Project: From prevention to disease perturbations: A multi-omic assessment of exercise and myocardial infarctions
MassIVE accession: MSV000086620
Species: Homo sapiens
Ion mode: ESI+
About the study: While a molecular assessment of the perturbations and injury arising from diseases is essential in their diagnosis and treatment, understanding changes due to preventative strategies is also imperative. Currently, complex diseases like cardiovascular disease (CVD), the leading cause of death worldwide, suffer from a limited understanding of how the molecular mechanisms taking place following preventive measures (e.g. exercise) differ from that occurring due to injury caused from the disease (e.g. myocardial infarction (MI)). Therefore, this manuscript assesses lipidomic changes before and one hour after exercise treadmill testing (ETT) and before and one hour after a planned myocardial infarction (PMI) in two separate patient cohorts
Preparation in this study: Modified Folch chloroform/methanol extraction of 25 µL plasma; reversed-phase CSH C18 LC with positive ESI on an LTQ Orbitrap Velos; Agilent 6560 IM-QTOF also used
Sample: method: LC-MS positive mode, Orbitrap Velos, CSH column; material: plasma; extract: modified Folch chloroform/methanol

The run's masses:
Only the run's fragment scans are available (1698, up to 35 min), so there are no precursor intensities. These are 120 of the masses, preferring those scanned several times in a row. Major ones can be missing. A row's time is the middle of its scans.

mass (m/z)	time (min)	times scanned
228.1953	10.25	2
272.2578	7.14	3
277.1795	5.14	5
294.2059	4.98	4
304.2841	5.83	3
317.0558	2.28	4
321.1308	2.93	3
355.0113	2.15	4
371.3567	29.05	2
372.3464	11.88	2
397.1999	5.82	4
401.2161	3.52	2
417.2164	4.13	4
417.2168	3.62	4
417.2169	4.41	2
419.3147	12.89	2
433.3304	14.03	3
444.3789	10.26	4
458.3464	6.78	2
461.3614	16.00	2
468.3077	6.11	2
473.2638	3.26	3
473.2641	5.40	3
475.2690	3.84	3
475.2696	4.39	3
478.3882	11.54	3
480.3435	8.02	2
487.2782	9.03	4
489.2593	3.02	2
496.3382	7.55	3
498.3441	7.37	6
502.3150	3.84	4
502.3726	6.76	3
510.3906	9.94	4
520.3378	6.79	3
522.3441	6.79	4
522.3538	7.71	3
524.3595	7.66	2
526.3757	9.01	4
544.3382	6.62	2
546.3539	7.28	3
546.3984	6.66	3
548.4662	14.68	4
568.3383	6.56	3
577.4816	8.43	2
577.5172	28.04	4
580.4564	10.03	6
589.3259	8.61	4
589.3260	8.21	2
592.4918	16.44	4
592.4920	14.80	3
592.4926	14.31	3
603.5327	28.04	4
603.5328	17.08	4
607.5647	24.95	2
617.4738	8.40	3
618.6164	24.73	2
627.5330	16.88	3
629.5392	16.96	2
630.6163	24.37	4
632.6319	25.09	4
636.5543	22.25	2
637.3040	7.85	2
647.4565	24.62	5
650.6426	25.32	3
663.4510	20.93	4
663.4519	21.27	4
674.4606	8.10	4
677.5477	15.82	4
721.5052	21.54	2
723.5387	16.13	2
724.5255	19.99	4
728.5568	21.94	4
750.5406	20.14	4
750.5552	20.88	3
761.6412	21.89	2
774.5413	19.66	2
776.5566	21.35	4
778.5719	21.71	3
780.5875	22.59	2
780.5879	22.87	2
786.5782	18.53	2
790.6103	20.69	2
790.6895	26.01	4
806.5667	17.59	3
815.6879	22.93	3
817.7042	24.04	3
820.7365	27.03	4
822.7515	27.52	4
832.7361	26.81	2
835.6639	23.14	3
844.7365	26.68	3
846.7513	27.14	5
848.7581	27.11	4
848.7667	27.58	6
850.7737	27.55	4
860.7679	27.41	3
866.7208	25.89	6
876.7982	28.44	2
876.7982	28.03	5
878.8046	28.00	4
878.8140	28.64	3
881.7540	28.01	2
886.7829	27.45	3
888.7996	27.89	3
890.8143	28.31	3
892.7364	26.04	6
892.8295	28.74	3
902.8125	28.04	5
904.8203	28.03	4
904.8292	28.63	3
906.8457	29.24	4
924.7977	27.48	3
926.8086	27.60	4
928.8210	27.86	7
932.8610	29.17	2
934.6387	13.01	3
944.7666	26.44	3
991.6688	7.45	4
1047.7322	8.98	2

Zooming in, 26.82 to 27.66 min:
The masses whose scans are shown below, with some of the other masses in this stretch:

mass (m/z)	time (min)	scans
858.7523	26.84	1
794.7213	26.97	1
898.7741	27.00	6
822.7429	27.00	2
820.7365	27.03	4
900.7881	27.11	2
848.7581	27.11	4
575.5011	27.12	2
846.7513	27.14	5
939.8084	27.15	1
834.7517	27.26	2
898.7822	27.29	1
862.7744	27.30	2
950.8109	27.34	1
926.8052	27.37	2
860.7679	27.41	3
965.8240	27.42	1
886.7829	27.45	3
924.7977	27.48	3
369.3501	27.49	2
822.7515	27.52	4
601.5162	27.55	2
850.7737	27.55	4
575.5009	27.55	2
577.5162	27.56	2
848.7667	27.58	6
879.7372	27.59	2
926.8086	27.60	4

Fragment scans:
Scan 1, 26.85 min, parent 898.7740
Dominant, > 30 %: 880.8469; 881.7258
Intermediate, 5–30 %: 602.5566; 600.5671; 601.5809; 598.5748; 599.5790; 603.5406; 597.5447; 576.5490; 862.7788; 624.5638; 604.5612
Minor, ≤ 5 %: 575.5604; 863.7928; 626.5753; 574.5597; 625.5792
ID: Best ion formula, uncertain: C57H102NO6+. What was isolated is the M+2 isotope of that ion.

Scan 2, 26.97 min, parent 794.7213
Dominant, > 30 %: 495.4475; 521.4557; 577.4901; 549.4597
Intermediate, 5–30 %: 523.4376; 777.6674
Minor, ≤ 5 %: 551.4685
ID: Best ion formula, uncertain: C49H96NO6+.

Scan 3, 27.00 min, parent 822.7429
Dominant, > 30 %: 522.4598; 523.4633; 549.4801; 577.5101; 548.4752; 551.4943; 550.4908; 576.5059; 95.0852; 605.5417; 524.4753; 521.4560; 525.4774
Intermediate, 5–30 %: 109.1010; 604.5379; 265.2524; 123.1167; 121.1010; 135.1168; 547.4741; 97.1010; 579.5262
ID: The ion is C51H98NO6+. What was isolated is the M+2 isotope of that ion.

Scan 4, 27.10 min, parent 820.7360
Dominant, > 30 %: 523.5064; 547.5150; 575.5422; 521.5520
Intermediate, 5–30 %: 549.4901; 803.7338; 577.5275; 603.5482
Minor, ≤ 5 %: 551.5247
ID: The ion is C51H98NO6+. A better scan would help confirm this.

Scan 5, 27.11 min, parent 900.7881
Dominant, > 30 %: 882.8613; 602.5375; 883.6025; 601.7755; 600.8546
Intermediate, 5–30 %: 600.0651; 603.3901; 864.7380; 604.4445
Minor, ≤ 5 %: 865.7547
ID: Best ion formula, uncertain: C57H104NO6+. What was isolated is the M+2 isotope of that ion.

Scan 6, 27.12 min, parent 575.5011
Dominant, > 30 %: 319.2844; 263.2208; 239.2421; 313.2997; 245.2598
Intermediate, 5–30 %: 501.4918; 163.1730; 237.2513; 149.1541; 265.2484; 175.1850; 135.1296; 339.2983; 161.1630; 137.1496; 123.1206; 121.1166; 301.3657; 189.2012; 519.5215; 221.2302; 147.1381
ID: Best ion formula, uncertain: C37H67O4+.

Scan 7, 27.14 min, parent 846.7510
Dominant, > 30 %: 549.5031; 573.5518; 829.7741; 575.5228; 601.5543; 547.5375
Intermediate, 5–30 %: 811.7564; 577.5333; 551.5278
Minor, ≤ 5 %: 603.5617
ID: The ion is C53H100NO6+. A better scan would help confirm this.

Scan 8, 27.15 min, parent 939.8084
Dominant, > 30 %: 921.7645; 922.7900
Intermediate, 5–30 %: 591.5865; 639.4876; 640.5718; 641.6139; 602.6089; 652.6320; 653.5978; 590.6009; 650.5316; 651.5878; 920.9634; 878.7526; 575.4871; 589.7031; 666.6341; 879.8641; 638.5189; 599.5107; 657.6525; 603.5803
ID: Best ion formula, uncertain: C59H107N2O6+. Another ion of the same compound would help confirm this.

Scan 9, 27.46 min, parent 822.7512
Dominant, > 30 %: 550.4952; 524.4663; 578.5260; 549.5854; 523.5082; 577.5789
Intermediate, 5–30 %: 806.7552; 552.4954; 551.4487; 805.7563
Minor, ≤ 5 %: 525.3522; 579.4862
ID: Best ion formula, uncertain: C51H100NO6+.
Peak assignments: 523.5082 C34H67O3+ | 524.4663 C32H62NO4+ | 552.4954 C34H66NO4+

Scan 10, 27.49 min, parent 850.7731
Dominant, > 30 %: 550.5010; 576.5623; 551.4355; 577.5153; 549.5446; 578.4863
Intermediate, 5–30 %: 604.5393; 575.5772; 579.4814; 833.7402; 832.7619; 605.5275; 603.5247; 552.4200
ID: The ion is C53H102NO6+. What was isolated is the M+2 isotope of that ion.

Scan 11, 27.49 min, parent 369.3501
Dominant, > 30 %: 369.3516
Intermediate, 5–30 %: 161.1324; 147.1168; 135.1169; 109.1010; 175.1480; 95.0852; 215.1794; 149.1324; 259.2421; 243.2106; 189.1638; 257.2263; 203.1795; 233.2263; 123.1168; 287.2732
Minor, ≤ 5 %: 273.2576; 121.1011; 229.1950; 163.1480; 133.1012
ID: The ion is C27H45+.
Peak assignments: 95.0852 C7H11+ | 109.1010 C8H13+ | 121.1011 C9H13+ | 123.1168 C9H15+ | 133.1012 C10H13+ | 135.1169 C10H15+ | 147.1168 C11H15+ | 149.1324 C11H17+ | 161.1324 C12H17+ | 163.1480 C12H19+ | 175.1480 C13H19+ loss of C14H26 | 189.1638 C14H21+ loss of C13H24 | 203.1795 C15H23+ loss of C12H22 | 215.1794 C16H23+ loss of C11H22 | 229.1950 C17H25+ loss of C10H20 | 233.2263 C17H29+ loss of C10H16 | 243.2106 C18H27+ loss of C9H18 | 257.2263 C19H29+ loss of C8H16 | 259.2421 C19H31+ loss of C8H14 | 273.2576 C20H33+ loss of C7H12 | 287.2732 C21H35+ loss of C6H10 | 369.3516 C27H45+ precursor

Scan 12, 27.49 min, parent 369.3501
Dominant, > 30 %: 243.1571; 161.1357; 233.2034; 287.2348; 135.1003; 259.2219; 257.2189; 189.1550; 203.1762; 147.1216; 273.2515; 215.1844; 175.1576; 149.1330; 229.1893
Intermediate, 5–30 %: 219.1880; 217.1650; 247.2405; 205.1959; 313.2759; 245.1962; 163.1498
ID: The ion is C27H45+. A better scan would help confirm this. Some main peaks are unassigned, so the spectrum may be mixed.

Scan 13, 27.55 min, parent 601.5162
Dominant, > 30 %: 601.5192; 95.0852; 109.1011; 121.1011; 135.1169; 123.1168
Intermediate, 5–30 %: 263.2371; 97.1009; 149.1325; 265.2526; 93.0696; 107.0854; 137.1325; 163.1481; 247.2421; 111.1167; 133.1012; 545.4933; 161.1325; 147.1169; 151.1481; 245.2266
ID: C39H69O4+; most likely C39H70O5 as [M+H-H2O]+. No structure assigned.
Peak assignments: 93.0696 C7H9+ | 95.0852 C7H11+ | 97.1009 C7H13+ | 107.0854 C8H11+ | 109.1011 C8H13+ | 111.1167 C8H15+ | 121.1011 C9H13+ | 123.1168 C9H15+ | 133.1012 C10H13+ | 135.1169 C10H15+ | 137.1325 C10H17+ | 147.1169 C11H15+ | 149.1325 C11H17+ | 151.1481 C11H19+ | 161.1325 C12H17+ | 163.1481 C12H19+ | 245.2266 C18H29+ | 247.2421 C18H31+ | 263.2371 C18H31O+ | 265.2526 C18H33O+ | 545.4933 C36H65O3+ loss of C3H4O | 601.5192 C39H69O4+ precursor

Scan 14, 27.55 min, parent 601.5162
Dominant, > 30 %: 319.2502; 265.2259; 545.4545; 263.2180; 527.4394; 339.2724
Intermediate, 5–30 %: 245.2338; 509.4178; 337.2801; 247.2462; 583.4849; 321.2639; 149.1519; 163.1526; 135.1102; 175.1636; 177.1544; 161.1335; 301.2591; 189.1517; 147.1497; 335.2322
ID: Best ion formula, uncertain: C39H69O4+. A better scan would help confirm this. Some main peaks are unassigned, so the spectrum may be mixed.

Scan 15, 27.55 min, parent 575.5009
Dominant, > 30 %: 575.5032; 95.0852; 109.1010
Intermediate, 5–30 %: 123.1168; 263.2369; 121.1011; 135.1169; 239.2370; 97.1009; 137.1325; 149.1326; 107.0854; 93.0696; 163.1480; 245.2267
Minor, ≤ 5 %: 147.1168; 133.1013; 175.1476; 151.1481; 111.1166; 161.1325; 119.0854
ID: The ion is C37H67O4+.
Peak assignments: 93.0696 C7H9+ | 95.0852 C7H11+ | 97.1009 C7H13+ | 107.0854 C8H11+ | 109.1010 C8H13+ | 111.1166 C8H15+ | 119.0854 C9H11+ | 121.1011 C9H13+ | 123.1168 C9H15+ | 133.1013 C10H13+ | 135.1169 C10H15+ | 137.1325 C10H17+ | 147.1168 C11H15+ | 149.1326 C11H17+ | 151.1481 C11H19+ | 161.1325 C12H17+ | 163.1480 C12H19+ | 175.1476 C13H19+ | 239.2370 C16H31O+ | 245.2267 C18H29+ | 263.2369 C18H31O+ | 575.5032 C37H67O4+ precursor

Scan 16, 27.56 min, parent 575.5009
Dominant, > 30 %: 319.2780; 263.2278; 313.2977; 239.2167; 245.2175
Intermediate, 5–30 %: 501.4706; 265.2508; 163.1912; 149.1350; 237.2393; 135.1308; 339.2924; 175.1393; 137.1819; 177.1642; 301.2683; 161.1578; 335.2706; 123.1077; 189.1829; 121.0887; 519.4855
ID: The ion is C37H67O4+. A better scan would help confirm this. Some main peaks are unassigned, so the spectrum may be mixed.

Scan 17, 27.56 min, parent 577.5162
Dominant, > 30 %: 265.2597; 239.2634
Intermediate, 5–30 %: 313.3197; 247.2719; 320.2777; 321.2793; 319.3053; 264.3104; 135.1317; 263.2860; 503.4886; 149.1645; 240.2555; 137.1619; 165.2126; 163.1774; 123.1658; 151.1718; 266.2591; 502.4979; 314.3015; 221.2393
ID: The ion is C37H69O4+. A better scan would help confirm this. Some main peaks are unassigned, so the spectrum may be mixed.

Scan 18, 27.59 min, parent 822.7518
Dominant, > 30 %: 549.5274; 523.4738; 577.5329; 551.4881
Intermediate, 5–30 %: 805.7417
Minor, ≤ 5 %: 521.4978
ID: Best ion formula, uncertain: C51H100NO6+.

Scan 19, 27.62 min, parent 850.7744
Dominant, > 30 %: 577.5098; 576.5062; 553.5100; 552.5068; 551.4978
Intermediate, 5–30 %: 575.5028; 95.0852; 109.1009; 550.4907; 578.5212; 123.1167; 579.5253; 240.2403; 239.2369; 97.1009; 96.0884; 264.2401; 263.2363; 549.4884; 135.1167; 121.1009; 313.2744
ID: The ion is C53H102NO6+. What was isolated is the M+2 isotope of that ion.

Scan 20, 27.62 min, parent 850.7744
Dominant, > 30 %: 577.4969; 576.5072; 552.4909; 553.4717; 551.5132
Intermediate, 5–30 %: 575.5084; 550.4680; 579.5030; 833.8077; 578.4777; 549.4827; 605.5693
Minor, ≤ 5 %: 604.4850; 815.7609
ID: Best ion formula, uncertain: C53H102NO6+. What was isolated is the M+2 isotope of that ion.

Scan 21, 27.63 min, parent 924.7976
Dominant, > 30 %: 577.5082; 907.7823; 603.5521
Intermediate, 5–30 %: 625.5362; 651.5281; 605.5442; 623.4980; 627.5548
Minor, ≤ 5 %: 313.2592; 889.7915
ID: The ion is C59H106NO6+.

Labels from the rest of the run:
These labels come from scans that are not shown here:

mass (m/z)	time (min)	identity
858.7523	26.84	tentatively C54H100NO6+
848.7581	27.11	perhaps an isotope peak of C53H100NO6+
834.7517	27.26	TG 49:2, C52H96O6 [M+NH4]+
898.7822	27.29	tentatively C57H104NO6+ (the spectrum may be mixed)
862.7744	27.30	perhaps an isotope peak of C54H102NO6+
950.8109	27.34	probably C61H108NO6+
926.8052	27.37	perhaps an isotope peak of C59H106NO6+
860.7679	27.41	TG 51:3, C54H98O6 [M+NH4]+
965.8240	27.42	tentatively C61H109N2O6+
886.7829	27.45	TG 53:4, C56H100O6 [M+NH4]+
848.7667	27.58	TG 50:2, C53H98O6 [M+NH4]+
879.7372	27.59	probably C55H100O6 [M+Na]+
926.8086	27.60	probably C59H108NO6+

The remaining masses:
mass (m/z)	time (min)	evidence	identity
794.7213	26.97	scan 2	tentatively C49H96NO6+
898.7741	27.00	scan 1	perhaps an isotope peak of C57H102NO6+
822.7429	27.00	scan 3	perhaps an isotope peak of C51H98NO6+
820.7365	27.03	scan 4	probably C51H98NO6+
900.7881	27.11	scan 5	perhaps an isotope peak of C57H104NO6+
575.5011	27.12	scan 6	tentatively C37H67O4+
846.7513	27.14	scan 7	probably C53H100NO6+
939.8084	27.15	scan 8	tentatively C59H107N2O6+
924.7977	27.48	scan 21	probably C59H106NO6+
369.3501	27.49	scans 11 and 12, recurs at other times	C27H45+ (perhaps background, or a peak's tail)
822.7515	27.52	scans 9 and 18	tentatively C51H100NO6+
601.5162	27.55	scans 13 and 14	probably C39H70O5 [M+H-H2O]+
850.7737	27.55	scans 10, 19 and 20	perhaps an isotope peak of C53H102NO6+
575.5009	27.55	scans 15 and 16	C37H67O4+
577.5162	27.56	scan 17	probably C37H69O4+ (the spectrum may be mixed)